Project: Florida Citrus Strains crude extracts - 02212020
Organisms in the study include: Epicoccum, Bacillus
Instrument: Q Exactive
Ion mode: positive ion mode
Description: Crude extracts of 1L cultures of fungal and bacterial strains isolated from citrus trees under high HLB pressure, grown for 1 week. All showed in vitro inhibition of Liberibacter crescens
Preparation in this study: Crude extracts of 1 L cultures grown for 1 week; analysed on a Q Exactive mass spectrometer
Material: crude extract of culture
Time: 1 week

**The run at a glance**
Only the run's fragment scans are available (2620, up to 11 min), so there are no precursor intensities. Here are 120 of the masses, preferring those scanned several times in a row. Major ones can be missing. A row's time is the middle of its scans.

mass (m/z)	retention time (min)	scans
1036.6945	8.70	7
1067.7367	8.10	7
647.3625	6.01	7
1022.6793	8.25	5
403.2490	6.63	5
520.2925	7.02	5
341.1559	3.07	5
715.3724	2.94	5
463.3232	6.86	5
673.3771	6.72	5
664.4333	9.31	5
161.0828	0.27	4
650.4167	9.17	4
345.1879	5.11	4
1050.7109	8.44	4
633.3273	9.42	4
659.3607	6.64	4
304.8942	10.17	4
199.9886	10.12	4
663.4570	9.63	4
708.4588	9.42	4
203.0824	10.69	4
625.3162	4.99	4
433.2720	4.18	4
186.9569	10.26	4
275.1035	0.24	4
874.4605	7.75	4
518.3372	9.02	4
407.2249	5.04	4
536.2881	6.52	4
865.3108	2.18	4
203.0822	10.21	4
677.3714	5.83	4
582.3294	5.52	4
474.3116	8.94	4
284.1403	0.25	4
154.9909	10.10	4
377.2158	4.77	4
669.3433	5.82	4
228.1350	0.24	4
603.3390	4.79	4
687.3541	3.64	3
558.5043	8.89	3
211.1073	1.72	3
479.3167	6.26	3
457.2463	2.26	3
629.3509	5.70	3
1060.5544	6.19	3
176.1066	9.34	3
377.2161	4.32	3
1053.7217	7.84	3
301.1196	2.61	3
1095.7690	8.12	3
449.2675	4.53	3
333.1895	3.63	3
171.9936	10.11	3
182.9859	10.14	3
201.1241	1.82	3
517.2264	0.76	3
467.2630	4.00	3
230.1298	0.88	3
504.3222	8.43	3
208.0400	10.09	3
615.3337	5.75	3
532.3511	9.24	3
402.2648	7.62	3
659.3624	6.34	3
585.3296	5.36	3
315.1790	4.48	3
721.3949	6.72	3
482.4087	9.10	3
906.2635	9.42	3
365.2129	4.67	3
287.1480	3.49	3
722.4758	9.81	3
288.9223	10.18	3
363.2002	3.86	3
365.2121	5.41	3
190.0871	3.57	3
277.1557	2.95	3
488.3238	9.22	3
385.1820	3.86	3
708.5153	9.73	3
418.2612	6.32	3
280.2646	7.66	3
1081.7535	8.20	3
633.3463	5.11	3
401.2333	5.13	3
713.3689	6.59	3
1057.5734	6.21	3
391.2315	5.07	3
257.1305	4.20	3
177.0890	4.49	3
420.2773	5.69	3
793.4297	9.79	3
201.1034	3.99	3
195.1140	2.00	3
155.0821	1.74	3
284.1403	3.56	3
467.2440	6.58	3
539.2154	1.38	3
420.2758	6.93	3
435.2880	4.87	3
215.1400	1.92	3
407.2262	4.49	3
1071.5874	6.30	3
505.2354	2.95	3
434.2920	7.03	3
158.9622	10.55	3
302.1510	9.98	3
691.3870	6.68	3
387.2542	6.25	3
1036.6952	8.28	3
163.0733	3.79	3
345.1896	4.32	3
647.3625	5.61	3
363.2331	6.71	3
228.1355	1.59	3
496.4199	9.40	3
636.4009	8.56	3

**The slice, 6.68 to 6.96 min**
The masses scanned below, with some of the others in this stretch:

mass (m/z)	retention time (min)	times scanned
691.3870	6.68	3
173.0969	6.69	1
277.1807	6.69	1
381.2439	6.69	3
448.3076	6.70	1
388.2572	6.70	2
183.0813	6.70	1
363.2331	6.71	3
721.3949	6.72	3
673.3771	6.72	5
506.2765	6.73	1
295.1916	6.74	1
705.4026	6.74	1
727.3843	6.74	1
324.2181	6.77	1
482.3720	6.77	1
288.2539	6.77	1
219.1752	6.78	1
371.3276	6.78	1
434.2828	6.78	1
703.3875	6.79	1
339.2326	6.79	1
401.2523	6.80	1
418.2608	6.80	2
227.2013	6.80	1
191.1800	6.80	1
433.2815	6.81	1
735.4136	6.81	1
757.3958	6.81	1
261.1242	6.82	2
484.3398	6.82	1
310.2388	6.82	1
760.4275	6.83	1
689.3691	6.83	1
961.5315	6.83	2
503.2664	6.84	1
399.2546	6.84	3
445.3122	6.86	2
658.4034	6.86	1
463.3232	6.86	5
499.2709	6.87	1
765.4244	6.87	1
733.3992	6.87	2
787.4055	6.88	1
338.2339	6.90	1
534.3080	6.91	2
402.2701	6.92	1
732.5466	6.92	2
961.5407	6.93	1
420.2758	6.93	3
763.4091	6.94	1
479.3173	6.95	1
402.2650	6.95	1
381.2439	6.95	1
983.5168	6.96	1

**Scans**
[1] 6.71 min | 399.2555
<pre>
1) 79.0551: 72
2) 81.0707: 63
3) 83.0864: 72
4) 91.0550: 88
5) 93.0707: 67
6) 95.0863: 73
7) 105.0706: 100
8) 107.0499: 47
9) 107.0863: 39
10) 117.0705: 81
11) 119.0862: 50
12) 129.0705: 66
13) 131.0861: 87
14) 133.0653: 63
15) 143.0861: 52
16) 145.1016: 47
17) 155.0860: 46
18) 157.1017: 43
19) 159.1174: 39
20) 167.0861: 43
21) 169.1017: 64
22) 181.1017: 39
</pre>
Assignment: The ion is C25H35O4+.
Annotated peaks: 181.1017: C14H13+; 169.1017: C13H13+; 167.0861: C13H11+; 159.1174: C12H15+; 157.1017: C12H13+; 155.0860: C12H11+; 145.1016: C11H13+; 143.0861: C11H11+; 133.0653: C9H9O+; 131.0861: C10H11+; 129.0705: C10H9+; 119.0862: C9H11+; 117.0705: C9H9+; 107.0863: C8H11+; 107.0499: C7H7O+; 105.0706: C8H9+; 95.0863: C7H11+; 93.0707: C7H9+; 91.0550: C7H7+; 83.0864: C6H11+; 81.0707: C6H9+; 79.0551: C6H7+

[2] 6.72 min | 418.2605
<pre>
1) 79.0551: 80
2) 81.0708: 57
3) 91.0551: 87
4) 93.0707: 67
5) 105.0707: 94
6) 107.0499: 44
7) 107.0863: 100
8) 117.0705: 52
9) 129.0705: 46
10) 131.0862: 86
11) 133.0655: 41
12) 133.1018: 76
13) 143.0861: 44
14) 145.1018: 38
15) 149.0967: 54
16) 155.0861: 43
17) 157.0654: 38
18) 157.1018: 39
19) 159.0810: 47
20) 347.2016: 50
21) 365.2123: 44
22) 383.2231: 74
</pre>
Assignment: The ion is C24H36NO5+.
Annotated peaks: 383.2231: C24H31O4+; 365.2123: C24H29O3+; 347.2016: C24H27O2+; 159.0810: C11H11O+; 157.1018: C12H13+; 157.0654: C11H9O+; 155.0861: C12H11+; 149.0967: C10H13O+; 145.1018: C11H13+; 143.0861: C11H11+; 133.1018: C10H13+; 133.0655: C9H9O+; 131.0862: C10H11+; 129.0705: C10H9+; 117.0705: C9H9+; 107.0863: C8H11+; 107.0499: C7H7O+; 105.0707: C8H9+; 93.0707: C7H9+; 91.0551: C7H7+; 81.0708: C6H9+; 79.0551: C6H7+

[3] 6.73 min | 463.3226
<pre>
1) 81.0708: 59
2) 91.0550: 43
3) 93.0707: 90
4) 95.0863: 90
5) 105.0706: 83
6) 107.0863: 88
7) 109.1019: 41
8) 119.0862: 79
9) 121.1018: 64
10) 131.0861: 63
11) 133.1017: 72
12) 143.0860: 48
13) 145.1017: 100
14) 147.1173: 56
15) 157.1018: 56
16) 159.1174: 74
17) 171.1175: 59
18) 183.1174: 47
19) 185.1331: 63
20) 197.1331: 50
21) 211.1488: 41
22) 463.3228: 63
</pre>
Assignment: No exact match. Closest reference: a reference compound, CC(C)=CC1CC(C2CCC3(C)C4=CCC5C(C)(C)C(O)CCC5(C)C4CC(C=O)=C23)C(O)O1 ([M+H-2H2O]+ 433.3101), shifted by +30.0106 (+CH2O). That gives C31H43O3+. The formula is firmer than the structure.
Annotated peaks: 463.3228: C31H43O3+ (precursor); 211.1488: C16H19+; 197.1331: C15H17+; 185.1331: C14H17+; 183.1174: C14H15+; 171.1175: C13H15+; 159.1174: C12H15+; 157.1018: C12H13+; 147.1173: C11H15+; 145.1017: C11H13+; 143.0860: C11H11+; 133.1017: C10H13+; 131.0861: C10H11+; 121.1018: C9H13+; 119.0862: C9H11+; 109.1019: C8H13+; 107.0863: C8H11+; 105.0706: C8H9+; 95.0863: C7H11+; 93.0707: C7H9+; 81.0708: C6H9+

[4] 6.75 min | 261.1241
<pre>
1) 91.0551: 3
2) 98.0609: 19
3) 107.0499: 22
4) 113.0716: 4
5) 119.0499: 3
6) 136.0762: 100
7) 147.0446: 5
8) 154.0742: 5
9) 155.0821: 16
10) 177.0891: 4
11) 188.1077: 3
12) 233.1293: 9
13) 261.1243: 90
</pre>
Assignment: Tentative: cyclo(tyrosyl-prolyl) (C14H16N2O3, [M+H]+), O=C1NC(Cc2ccc(O)cc2)C(=O)N2CCCC12, or a close isomer. Belongs to Organic acids and derivatives / Carboxylic acids and derivatives.
Annotated peaks: 261.1243: C14H17N2O3+ (precursor); 233.1293: C13H17N2O2+; 188.1077: C12H14NO+; 155.0821: C7H11N2O2+; 147.0446: C9H7O2+; 136.0762: C8H10NO+; 119.0499: C8H7O+; 113.0716: C5H9N2O+; 107.0499: C7H7O+; 98.0609: C5H8NO+

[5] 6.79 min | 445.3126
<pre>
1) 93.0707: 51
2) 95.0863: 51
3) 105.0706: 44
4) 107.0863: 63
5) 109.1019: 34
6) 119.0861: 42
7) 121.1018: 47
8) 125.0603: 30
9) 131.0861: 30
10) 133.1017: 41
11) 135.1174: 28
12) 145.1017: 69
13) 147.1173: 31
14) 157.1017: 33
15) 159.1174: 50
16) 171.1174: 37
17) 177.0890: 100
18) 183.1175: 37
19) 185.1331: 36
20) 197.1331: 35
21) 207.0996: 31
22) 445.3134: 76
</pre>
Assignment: Ion formula probably C31H41O2+.
Annotated peaks: 445.3134: C31H41O2+ (precursor); 197.1331: C15H17+; 185.1331: C14H17+; 183.1175: C14H15+; 171.1174: C13H15+; 159.1174: C12H15+; 157.1017: C12H13+; 147.1173: C11H15+; 145.1017: C11H13+; 135.1174: C10H15+; 133.1017: C10H13+; 131.0861: C10H11+; 125.0603: C7H9O2+; 121.1018: C9H13+; 119.0861: C9H11+; 109.1019: C8H13+; 107.0863: C8H11+; 105.0706: C8H9+; 95.0863: C7H11+; 93.0707: C7H9+

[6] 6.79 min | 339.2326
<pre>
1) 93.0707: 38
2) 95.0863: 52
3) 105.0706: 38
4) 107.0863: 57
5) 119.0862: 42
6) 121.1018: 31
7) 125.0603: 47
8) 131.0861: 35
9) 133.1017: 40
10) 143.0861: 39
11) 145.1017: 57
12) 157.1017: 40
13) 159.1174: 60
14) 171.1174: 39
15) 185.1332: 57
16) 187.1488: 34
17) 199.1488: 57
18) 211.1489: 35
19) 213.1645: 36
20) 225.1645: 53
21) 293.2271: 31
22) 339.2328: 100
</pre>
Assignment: The ion is C23H31O2+.
Annotated peaks: 339.2328: C23H31O2+ (precursor); 293.2271: C22H29+; 225.1645: C17H21+; 213.1645: C16H21+; 211.1489: C16H19+; 199.1488: C15H19+; 187.1488: C14H19+; 185.1332: C14H17+; 171.1174: C13H15+; 159.1174: C12H15+; 157.1017: C12H13+; 145.1017: C11H13+; 143.0861: C11H11+; 133.1017: C10H13+; 131.0861: C10H11+; 125.0603: C7H9O2+; 121.1018: C9H13+; 119.0862: C9H11+; 107.0863: C8H11+; 105.0706: C8H9+; 95.0863: C7H11+; 93.0707: C7H9+

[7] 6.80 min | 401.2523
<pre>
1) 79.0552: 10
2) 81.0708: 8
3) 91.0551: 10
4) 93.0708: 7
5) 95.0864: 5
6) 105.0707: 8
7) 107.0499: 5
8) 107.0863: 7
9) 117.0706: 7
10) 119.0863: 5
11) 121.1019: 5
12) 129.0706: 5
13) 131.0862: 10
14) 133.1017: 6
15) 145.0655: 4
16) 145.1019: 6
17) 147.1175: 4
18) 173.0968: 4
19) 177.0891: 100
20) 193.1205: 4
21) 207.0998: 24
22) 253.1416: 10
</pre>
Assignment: Fragments with one fitting formula: 145.1019 C11H13+, 133.1017 C10H13+, 131.0862 C10H11+, 129.0706 C10H9+, 121.1019 C9H13+, 117.0706 C9H9+, 107.0863 C8H11+, 107.0499 C7H7O+, 105.0707 C8H9+, 95.0864 C7H11+, 93.0708 C7H9+, 91.0551 C7H7+, 81.0708 C6H9+, 79.0552 C6H7+. Tentative formulas, best first: C19H38NaO7+, score 0.15. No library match.

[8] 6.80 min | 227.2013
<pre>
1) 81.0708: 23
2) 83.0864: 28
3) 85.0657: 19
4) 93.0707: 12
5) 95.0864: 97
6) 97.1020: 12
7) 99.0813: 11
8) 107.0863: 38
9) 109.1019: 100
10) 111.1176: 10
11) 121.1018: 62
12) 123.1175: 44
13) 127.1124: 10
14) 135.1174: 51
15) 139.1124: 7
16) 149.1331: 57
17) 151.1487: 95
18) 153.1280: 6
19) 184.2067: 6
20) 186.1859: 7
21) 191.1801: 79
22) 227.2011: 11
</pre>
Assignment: The ion is C14H27O2+.
Annotated peaks: 227.2011: C14H27O2+ (precursor); 191.1801: C14H23+; 153.1280: C10H17O+; 151.1487: C11H19+; 149.1331: C11H17+; 139.1124: C9H15O+; 127.1124: C8H15O+; 123.1175: C9H15+; 121.1018: C9H13+; 111.1176: C8H15+; 109.1019: C8H13+; 107.0863: C8H11+; 99.0813: C6H11O+; 97.1020: C7H13+; 95.0864: C7H11+; 93.0707: C7H9+; 85.0657: C5H9O+; 83.0864: C6H11+; 81.0708: C6H9+

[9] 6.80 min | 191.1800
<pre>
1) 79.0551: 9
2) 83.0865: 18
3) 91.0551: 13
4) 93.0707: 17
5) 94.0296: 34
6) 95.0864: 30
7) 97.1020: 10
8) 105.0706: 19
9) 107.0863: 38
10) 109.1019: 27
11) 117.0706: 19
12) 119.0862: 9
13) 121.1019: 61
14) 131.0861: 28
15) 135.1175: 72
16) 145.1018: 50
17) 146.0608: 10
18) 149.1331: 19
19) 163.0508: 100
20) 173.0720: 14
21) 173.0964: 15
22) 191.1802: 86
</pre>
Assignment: The ion is C14H23+.
Annotated peaks: 191.1802: C14H23+ (precursor); 149.1331: C11H17+; 135.1175: C10H15+; 121.1019: C9H13+; 119.0862: C9H11+; 109.1019: C8H13+; 107.0863: C8H11+; 105.0706: C8H9+; 97.1020: C7H13+; 95.0864: C7H11+; 93.0707: C7H9+; 91.0551: C7H7+; 83.0865: C6H11+; 79.0551: C6H7+

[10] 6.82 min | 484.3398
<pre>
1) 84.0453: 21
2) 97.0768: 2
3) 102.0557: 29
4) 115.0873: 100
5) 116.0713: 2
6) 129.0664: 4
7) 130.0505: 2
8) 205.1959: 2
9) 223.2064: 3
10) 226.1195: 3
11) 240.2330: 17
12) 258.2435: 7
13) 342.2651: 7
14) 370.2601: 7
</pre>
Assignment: Likely formula C25H45N3O6 ([M+H]+, ion C25H46N3O6+).
Annotated peaks: 370.2601: C20H36NO5+; 342.2651: C19H36NO4+; 258.2435: C15H32NO2+; 240.2330: C15H30NO+; 115.0873: C5H11N2O+; 102.0557: C4H8NO2+; 84.0453: C4H6NO+

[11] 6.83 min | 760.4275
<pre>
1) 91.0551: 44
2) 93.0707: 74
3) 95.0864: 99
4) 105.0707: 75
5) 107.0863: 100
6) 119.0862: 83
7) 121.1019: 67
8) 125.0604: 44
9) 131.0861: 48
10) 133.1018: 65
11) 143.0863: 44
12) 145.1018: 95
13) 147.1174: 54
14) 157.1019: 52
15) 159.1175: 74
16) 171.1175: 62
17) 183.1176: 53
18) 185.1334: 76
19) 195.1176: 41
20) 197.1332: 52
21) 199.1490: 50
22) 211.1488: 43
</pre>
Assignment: Fragments with one fitting formula: 171.1175 C13H15+, 159.1175 C12H15+, 157.1019 C12H13+, 147.1174 C11H15+, 145.1018 C11H13+, 143.0863 C11H11+, 133.1018 C10H13+, 131.0861 C10H11+, 125.0604 C7H9O2+, 121.1019 C9H13+, 119.0862 C9H11+, 107.0863 C8H11+, 105.0707 C8H9+, 95.0864 C7H11+, 93.0707 C7H9+, 91.0551 C7H7+. No formula scored well. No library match. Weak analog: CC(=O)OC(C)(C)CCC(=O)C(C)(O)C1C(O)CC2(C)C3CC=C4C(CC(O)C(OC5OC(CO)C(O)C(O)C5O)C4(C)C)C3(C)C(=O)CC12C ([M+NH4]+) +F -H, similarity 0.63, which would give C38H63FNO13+.

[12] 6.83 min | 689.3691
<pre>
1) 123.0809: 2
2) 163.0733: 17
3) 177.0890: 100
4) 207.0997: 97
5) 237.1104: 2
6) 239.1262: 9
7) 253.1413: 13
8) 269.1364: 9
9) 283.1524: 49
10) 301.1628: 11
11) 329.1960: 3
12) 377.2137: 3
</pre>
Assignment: Tentative formulas, best first: C39H54NaO9+, score 0.17. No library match.

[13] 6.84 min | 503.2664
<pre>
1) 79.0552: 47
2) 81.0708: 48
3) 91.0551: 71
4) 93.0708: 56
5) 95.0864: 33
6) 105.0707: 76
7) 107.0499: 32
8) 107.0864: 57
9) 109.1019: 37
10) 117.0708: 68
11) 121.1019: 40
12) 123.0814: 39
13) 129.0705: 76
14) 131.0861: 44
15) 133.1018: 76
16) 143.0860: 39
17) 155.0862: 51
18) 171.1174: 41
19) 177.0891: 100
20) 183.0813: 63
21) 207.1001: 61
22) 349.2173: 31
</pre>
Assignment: Ion formula probably C28H39O8+.
Annotated peaks: 349.2173: C24H29O2+; 183.0813: C13H11O+; 171.1174: C13H15+; 155.0862: C12H11+; 143.0860: C11H11+; 133.1018: C10H13+; 131.0861: C10H11+; 129.0705: C10H9+; 123.0814: C8H11O+; 121.1019: C9H13+; 117.0708: C9H9+; 109.1019: C8H13+; 107.0864: C8H11+; 107.0499: C7H7O+; 105.0707: C8H9+; 95.0864: C7H11+; 93.0708: C7H9+; 91.0551: C7H7+; 81.0708: C6H9+; 79.0552: C6H7+

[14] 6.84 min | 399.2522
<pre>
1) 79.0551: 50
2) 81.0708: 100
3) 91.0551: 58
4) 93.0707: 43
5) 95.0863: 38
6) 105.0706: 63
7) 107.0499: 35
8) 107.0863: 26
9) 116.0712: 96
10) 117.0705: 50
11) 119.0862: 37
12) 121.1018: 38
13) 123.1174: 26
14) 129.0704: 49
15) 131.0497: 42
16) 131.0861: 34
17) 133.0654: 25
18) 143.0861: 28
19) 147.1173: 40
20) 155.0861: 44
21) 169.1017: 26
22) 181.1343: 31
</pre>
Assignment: Likely formula C25H34O4 ([M+H]+, ion C25H35O4+).
Annotated peaks: 169.1017: C13H13+; 155.0861: C12H11+; 147.1173: C11H15+; 143.0861: C11H11+; 133.0654: C9H9O+; 131.0861: C10H11+; 131.0497: C9H7O+; 129.0704: C10H9+; 123.1174: C9H15+; 121.1018: C9H13+; 119.0862: C9H11+; 117.0705: C9H9+; 107.0863: C8H11+; 107.0499: C7H7O+; 105.0706: C8H9+; 95.0863: C7H11+; 93.0707: C7H9+; 91.0551: C7H7+; 81.0708: C6H9+; 79.0551: C6H7+

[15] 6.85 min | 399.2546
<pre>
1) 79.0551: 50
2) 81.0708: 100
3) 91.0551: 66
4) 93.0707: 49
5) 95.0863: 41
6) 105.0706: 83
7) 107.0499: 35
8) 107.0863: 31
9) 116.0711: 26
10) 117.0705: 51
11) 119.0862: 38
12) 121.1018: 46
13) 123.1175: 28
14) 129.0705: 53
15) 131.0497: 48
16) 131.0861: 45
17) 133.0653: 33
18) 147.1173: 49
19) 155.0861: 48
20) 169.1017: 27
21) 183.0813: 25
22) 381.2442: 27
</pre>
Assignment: Likely formula C25H34O4 ([M+H]+, ion C25H35O4+).
Annotated peaks: 381.2442: C25H33O3+; 183.0813: C13H11O+; 169.1017: C13H13+; 155.0861: C12H11+; 147.1173: C11H15+; 133.0653: C9H9O+; 131.0861: C10H11+; 131.0497: C9H7O+; 129.0705: C10H9+; 123.1175: C9H15+; 121.1018: C9H13+; 119.0862: C9H11+; 117.0705: C9H9+; 107.0863: C8H11+; 107.0499: C7H7O+; 105.0706: C8H9+; 95.0863: C7H11+; 93.0707: C7H9+; 91.0551: C7H7+; 81.0708: C6H9+; 79.0551: C6H7+

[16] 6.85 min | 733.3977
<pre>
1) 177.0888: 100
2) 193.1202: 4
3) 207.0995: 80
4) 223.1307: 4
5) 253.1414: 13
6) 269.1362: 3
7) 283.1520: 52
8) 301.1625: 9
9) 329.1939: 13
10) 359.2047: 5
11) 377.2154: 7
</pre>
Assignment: Tentative formulas, best first: C41H58NaO10+, score 0.10. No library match.

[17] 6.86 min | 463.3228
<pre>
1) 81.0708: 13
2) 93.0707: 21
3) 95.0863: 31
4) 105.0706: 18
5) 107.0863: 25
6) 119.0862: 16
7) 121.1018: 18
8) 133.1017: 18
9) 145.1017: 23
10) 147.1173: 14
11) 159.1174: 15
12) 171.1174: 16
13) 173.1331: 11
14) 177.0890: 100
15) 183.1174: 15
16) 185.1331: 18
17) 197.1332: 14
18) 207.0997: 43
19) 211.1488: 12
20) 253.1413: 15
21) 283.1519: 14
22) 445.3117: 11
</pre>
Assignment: Ion formula probably C31H43O3+. This scan alone may not settle the call.
Annotated peaks: 445.3117: C31H41O2+; 211.1488: C16H19+; 197.1332: C15H17+; 185.1331: C14H17+; 183.1174: C14H15+; 173.1331: C13H17+; 171.1174: C13H15+; 159.1174: C12H15+; 147.1173: C11H15+; 145.1017: C11H13+; 133.1017: C10H13+; 121.1018: C9H13+; 119.0862: C9H11+; 107.0863: C8H11+; 105.0706: C8H9+; 95.0863: C7H11+; 93.0707: C7H9+; 81.0708: C6H9+

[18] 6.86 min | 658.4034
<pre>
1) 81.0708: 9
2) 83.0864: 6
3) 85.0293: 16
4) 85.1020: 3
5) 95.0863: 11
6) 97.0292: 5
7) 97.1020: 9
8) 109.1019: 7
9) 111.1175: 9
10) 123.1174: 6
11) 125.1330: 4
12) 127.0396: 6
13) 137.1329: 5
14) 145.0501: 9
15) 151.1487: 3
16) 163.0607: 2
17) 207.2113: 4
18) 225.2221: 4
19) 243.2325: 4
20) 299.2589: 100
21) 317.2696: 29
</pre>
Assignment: Ion formula probably C30H60NO14+.
Annotated peaks: 317.2696: C18H37O4+; 299.2589: C18H35O3+; 243.2325: C15H31O2+; 225.2221: C15H29O+; 207.2113: C15H27+; 145.0501: C6H9O4+; 137.1329: C10H17+; 127.0396: C6H7O3+; 123.1174: C9H15+; 111.1175: C8H15+; 109.1019: C8H13+; 97.1020: C7H13+; 97.0292: C5H5O2+; 95.0863: C7H11+; 85.0293: C4H5O2+; 83.0864: C6H11+; 81.0708: C6H9+

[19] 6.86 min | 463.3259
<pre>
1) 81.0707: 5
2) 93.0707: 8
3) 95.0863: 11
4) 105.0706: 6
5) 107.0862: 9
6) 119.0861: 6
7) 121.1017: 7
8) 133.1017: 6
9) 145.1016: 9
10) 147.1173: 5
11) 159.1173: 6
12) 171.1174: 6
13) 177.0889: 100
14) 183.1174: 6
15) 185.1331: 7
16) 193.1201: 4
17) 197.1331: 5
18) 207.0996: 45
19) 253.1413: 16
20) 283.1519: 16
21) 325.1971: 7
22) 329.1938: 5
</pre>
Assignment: Fragments with one fitting formula: 171.1174 C13H15+, 159.1173 C12H15+, 145.1016 C11H13+, 133.1017 C10H13+, 121.1017 C9H13+, 119.0861 C9H11+, 107.0862 C8H11+, 105.0706 C8H9+, 95.0863 C7H11+, 93.0707 C7H9+, 81.0707 C6H9+. No formula scored well. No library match.

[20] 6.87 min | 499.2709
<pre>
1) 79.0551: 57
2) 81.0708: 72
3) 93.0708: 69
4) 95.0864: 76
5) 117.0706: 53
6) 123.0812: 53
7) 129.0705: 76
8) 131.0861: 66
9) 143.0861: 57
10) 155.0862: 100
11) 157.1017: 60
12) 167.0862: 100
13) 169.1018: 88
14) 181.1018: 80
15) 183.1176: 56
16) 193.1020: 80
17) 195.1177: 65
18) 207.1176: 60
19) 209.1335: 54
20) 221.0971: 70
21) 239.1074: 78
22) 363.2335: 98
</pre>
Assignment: Ion formula probably C29H39O7+.
Annotated peaks: 363.2335: C25H31O2+; 239.1074: C16H15O2+; 221.0971: C16H13O+; 209.1335: C16H17+; 207.1176: C16H15+; 195.1177: C15H15+; 193.1020: C15H13+; 183.1176: C14H15+; 181.1018: C14H13+; 169.1018: C13H13+; 167.0862: C13H11+; 157.1017: C12H13+; 155.0862: C12H11+; 143.0861: C11H11+; 131.0861: C10H11+; 129.0705: C10H9+; 123.0812: C8H11O+; 117.0706: C9H9+; 95.0864: C7H11+; 93.0708: C7H9+; 81.0708: C6H9+; 79.0551: C6H7+

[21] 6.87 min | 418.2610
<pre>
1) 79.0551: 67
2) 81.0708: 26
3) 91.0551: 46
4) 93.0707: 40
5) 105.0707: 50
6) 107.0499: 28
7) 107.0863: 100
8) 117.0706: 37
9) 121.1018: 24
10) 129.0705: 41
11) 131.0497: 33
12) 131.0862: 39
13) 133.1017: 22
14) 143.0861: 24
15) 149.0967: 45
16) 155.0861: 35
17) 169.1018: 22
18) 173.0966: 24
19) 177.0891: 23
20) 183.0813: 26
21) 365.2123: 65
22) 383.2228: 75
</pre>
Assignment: Likely formula C24H32O5 ([M+NH4]+, ion C24H36NO5+).
Annotated peaks: 383.2228: C24H31O4+; 365.2123: C24H29O3+; 183.0813: C13H11O+; 173.0966: C12H13O+; 169.1018: C13H13+; 155.0861: C12H11+; 149.0967: C10H13O+; 143.0861: C11H11+; 133.1017: C10H13+; 131.0862: C10H11+; 131.0497: C9H7O+; 129.0705: C10H9+; 121.1018: C9H13+; 117.0706: C9H9+; 107.0863: C8H11+; 107.0499: C7H7O+; 105.0707: C8H9+; 93.0707: C7H9+; 91.0551: C7H7+; 81.0708: C6H9+; 79.0551: C6H7+

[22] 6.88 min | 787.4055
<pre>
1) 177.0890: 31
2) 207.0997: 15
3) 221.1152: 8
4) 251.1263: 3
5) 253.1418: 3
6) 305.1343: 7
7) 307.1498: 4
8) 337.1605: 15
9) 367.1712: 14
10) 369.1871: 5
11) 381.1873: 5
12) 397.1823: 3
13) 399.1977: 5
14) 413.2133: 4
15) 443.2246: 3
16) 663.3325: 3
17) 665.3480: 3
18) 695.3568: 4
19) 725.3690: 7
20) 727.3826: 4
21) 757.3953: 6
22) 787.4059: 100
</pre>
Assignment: Neutral losses: CH2O to 757.3953, C2H4O2 to 727.3826. No formula scored well. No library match.

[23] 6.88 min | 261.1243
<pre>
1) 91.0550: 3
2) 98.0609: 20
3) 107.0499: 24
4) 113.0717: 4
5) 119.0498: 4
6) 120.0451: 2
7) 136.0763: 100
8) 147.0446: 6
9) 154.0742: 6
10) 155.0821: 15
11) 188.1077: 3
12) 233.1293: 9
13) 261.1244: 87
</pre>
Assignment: Neutral formula C14H16N2O3 ([M+H]+); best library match cyclo(tyrosyl-prolyl), SMILES O=C1NC(Cc2ccc(O)cc2)C(=O)N2CCCC12. (Organic acids and derivatives / Carboxylic acids and derivatives).
Annotated peaks: 261.1244: C14H17N2O3+ (precursor); 233.1293: C13H17N2O2+; 188.1077: C12H14NO+; 155.0821: C7H11N2O2+; 147.0446: C9H7O2+; 136.0763: C8H10NO+ tyrosine immonium; 119.0498: C8H7O+; 113.0717: C5H9N2O+; 107.0499: C7H7O+ hydroxybenzyl; 98.0609: C5H8NO+

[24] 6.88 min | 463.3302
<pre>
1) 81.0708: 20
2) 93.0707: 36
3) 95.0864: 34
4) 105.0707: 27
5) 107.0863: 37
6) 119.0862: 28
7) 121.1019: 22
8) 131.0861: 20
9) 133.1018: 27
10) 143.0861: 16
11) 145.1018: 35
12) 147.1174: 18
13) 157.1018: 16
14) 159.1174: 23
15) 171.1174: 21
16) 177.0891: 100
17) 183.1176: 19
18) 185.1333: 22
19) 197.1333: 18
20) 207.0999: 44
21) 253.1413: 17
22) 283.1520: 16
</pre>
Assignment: Fragments with one fitting formula: 171.1174 C13H15+, 159.1174 C12H15+, 157.1018 C12H13+, 147.1174 C11H15+, 145.1018 C11H13+, 143.0861 C11H11+, 133.1018 C10H13+, 131.0861 C10H11+, 121.1019 C9H13+, 119.0862 C9H11+, 107.0863 C8H11+, 105.0707 C8H9+, 95.0864 C7H11+, 93.0707 C7H9+, 81.0708 C6H9+. No formula scored well. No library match.

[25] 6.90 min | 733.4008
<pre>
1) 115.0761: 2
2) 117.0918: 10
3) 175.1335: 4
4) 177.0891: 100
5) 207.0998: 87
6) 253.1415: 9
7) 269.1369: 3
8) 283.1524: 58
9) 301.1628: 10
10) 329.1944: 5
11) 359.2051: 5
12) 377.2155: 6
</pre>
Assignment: Fragments with one fitting formula: 117.0918 C6H13O2+. Tentative formulas, best first: C34H62NaO15+, score 0.30. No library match.

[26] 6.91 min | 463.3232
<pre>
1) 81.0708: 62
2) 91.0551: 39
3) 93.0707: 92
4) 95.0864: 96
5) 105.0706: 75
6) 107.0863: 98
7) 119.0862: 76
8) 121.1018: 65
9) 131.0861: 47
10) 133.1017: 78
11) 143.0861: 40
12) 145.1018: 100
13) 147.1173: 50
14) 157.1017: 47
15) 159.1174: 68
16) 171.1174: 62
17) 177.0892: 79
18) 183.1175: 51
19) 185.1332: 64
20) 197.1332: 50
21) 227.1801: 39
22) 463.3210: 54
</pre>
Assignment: Ion formula probably C31H43O3+.
Annotated peaks: 463.3210: C31H43O3+ (precursor); 227.1801: C17H23+; 197.1332: C15H17+; 185.1332: C14H17+; 183.1175: C14H15+; 171.1174: C13H15+; 159.1174: C12H15+; 157.1017: C12H13+; 147.1173: C11H15+; 145.1018: C11H13+; 143.0861: C11H11+; 133.1017: C10H13+; 131.0861: C10H11+; 121.1018: C9H13+; 119.0862: C9H11+; 107.0863: C8H11+; 105.0706: C8H9+; 95.0864: C7H11+; 93.0707: C7H9+; 91.0551: C7H7+; 81.0708: C6H9+

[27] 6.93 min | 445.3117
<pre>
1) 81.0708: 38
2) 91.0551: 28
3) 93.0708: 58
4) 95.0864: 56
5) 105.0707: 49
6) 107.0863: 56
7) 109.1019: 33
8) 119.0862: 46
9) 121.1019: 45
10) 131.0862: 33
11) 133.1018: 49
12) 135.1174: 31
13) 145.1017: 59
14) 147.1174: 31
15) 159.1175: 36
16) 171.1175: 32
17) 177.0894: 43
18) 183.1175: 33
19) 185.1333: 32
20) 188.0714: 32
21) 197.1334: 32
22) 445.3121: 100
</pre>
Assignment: Ion formula probably C31H41O2+.
Annotated peaks: 445.3121: C31H41O2+ (precursor); 197.1334: C15H17+; 185.1333: C14H17+; 183.1175: C14H15+; 171.1175: C13H15+; 159.1175: C12H15+; 147.1174: C11H15+; 145.1017: C11H13+; 135.1174: C10H15+; 133.1018: C10H13+; 131.0862: C10H11+; 121.1019: C9H13+; 119.0862: C9H11+; 109.1019: C8H13+; 107.0863: C8H11+; 105.0707: C8H9+; 95.0864: C7H11+; 93.0708: C7H9+; 91.0551: C7H7+; 81.0708: C6H9+

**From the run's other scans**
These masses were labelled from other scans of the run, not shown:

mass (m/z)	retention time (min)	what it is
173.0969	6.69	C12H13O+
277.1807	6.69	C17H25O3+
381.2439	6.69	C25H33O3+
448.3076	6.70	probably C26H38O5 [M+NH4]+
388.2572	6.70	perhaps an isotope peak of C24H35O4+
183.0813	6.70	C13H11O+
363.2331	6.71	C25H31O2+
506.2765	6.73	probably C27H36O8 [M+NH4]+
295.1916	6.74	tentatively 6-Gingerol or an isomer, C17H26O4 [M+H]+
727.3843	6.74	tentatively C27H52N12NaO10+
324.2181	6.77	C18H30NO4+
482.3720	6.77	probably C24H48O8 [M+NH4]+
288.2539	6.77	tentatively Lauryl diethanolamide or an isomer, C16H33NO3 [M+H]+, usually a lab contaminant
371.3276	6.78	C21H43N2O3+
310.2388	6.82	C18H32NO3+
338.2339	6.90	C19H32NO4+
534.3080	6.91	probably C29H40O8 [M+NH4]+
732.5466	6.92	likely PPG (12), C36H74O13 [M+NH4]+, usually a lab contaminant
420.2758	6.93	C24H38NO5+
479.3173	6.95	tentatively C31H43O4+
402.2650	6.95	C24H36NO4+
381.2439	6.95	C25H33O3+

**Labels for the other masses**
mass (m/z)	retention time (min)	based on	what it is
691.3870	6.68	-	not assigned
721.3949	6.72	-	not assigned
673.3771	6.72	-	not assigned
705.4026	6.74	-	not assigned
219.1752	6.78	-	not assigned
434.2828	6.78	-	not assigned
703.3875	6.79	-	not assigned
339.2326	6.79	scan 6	C23H31O2+
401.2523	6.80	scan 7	not assigned
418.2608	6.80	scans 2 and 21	probably C24H32O5 [M+NH4]+
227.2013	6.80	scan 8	C14H27O2+
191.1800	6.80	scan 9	C14H23+
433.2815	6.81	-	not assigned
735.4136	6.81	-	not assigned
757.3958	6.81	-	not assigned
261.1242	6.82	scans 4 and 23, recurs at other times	putatively cyclo(tyrosyl-prolyl), C14H16N2O3 [M+H]+ (perhaps background, or a peak's tail)
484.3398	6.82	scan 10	probably C25H45N3O6 [M+H]+
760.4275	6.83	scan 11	not assigned
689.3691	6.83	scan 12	not assigned
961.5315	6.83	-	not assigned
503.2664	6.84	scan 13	tentatively C28H39O8+
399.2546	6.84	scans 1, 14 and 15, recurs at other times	probably C25H34O4 [M+H]+ (perhaps background, or a peak's tail)
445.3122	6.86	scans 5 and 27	tentatively C31H41O2+
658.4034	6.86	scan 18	tentatively C30H60NO14+
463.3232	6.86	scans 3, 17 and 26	C31H43O3+
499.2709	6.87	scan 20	tentatively C29H39O7+
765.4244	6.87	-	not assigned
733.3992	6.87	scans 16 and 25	not assigned
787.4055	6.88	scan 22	not assigned
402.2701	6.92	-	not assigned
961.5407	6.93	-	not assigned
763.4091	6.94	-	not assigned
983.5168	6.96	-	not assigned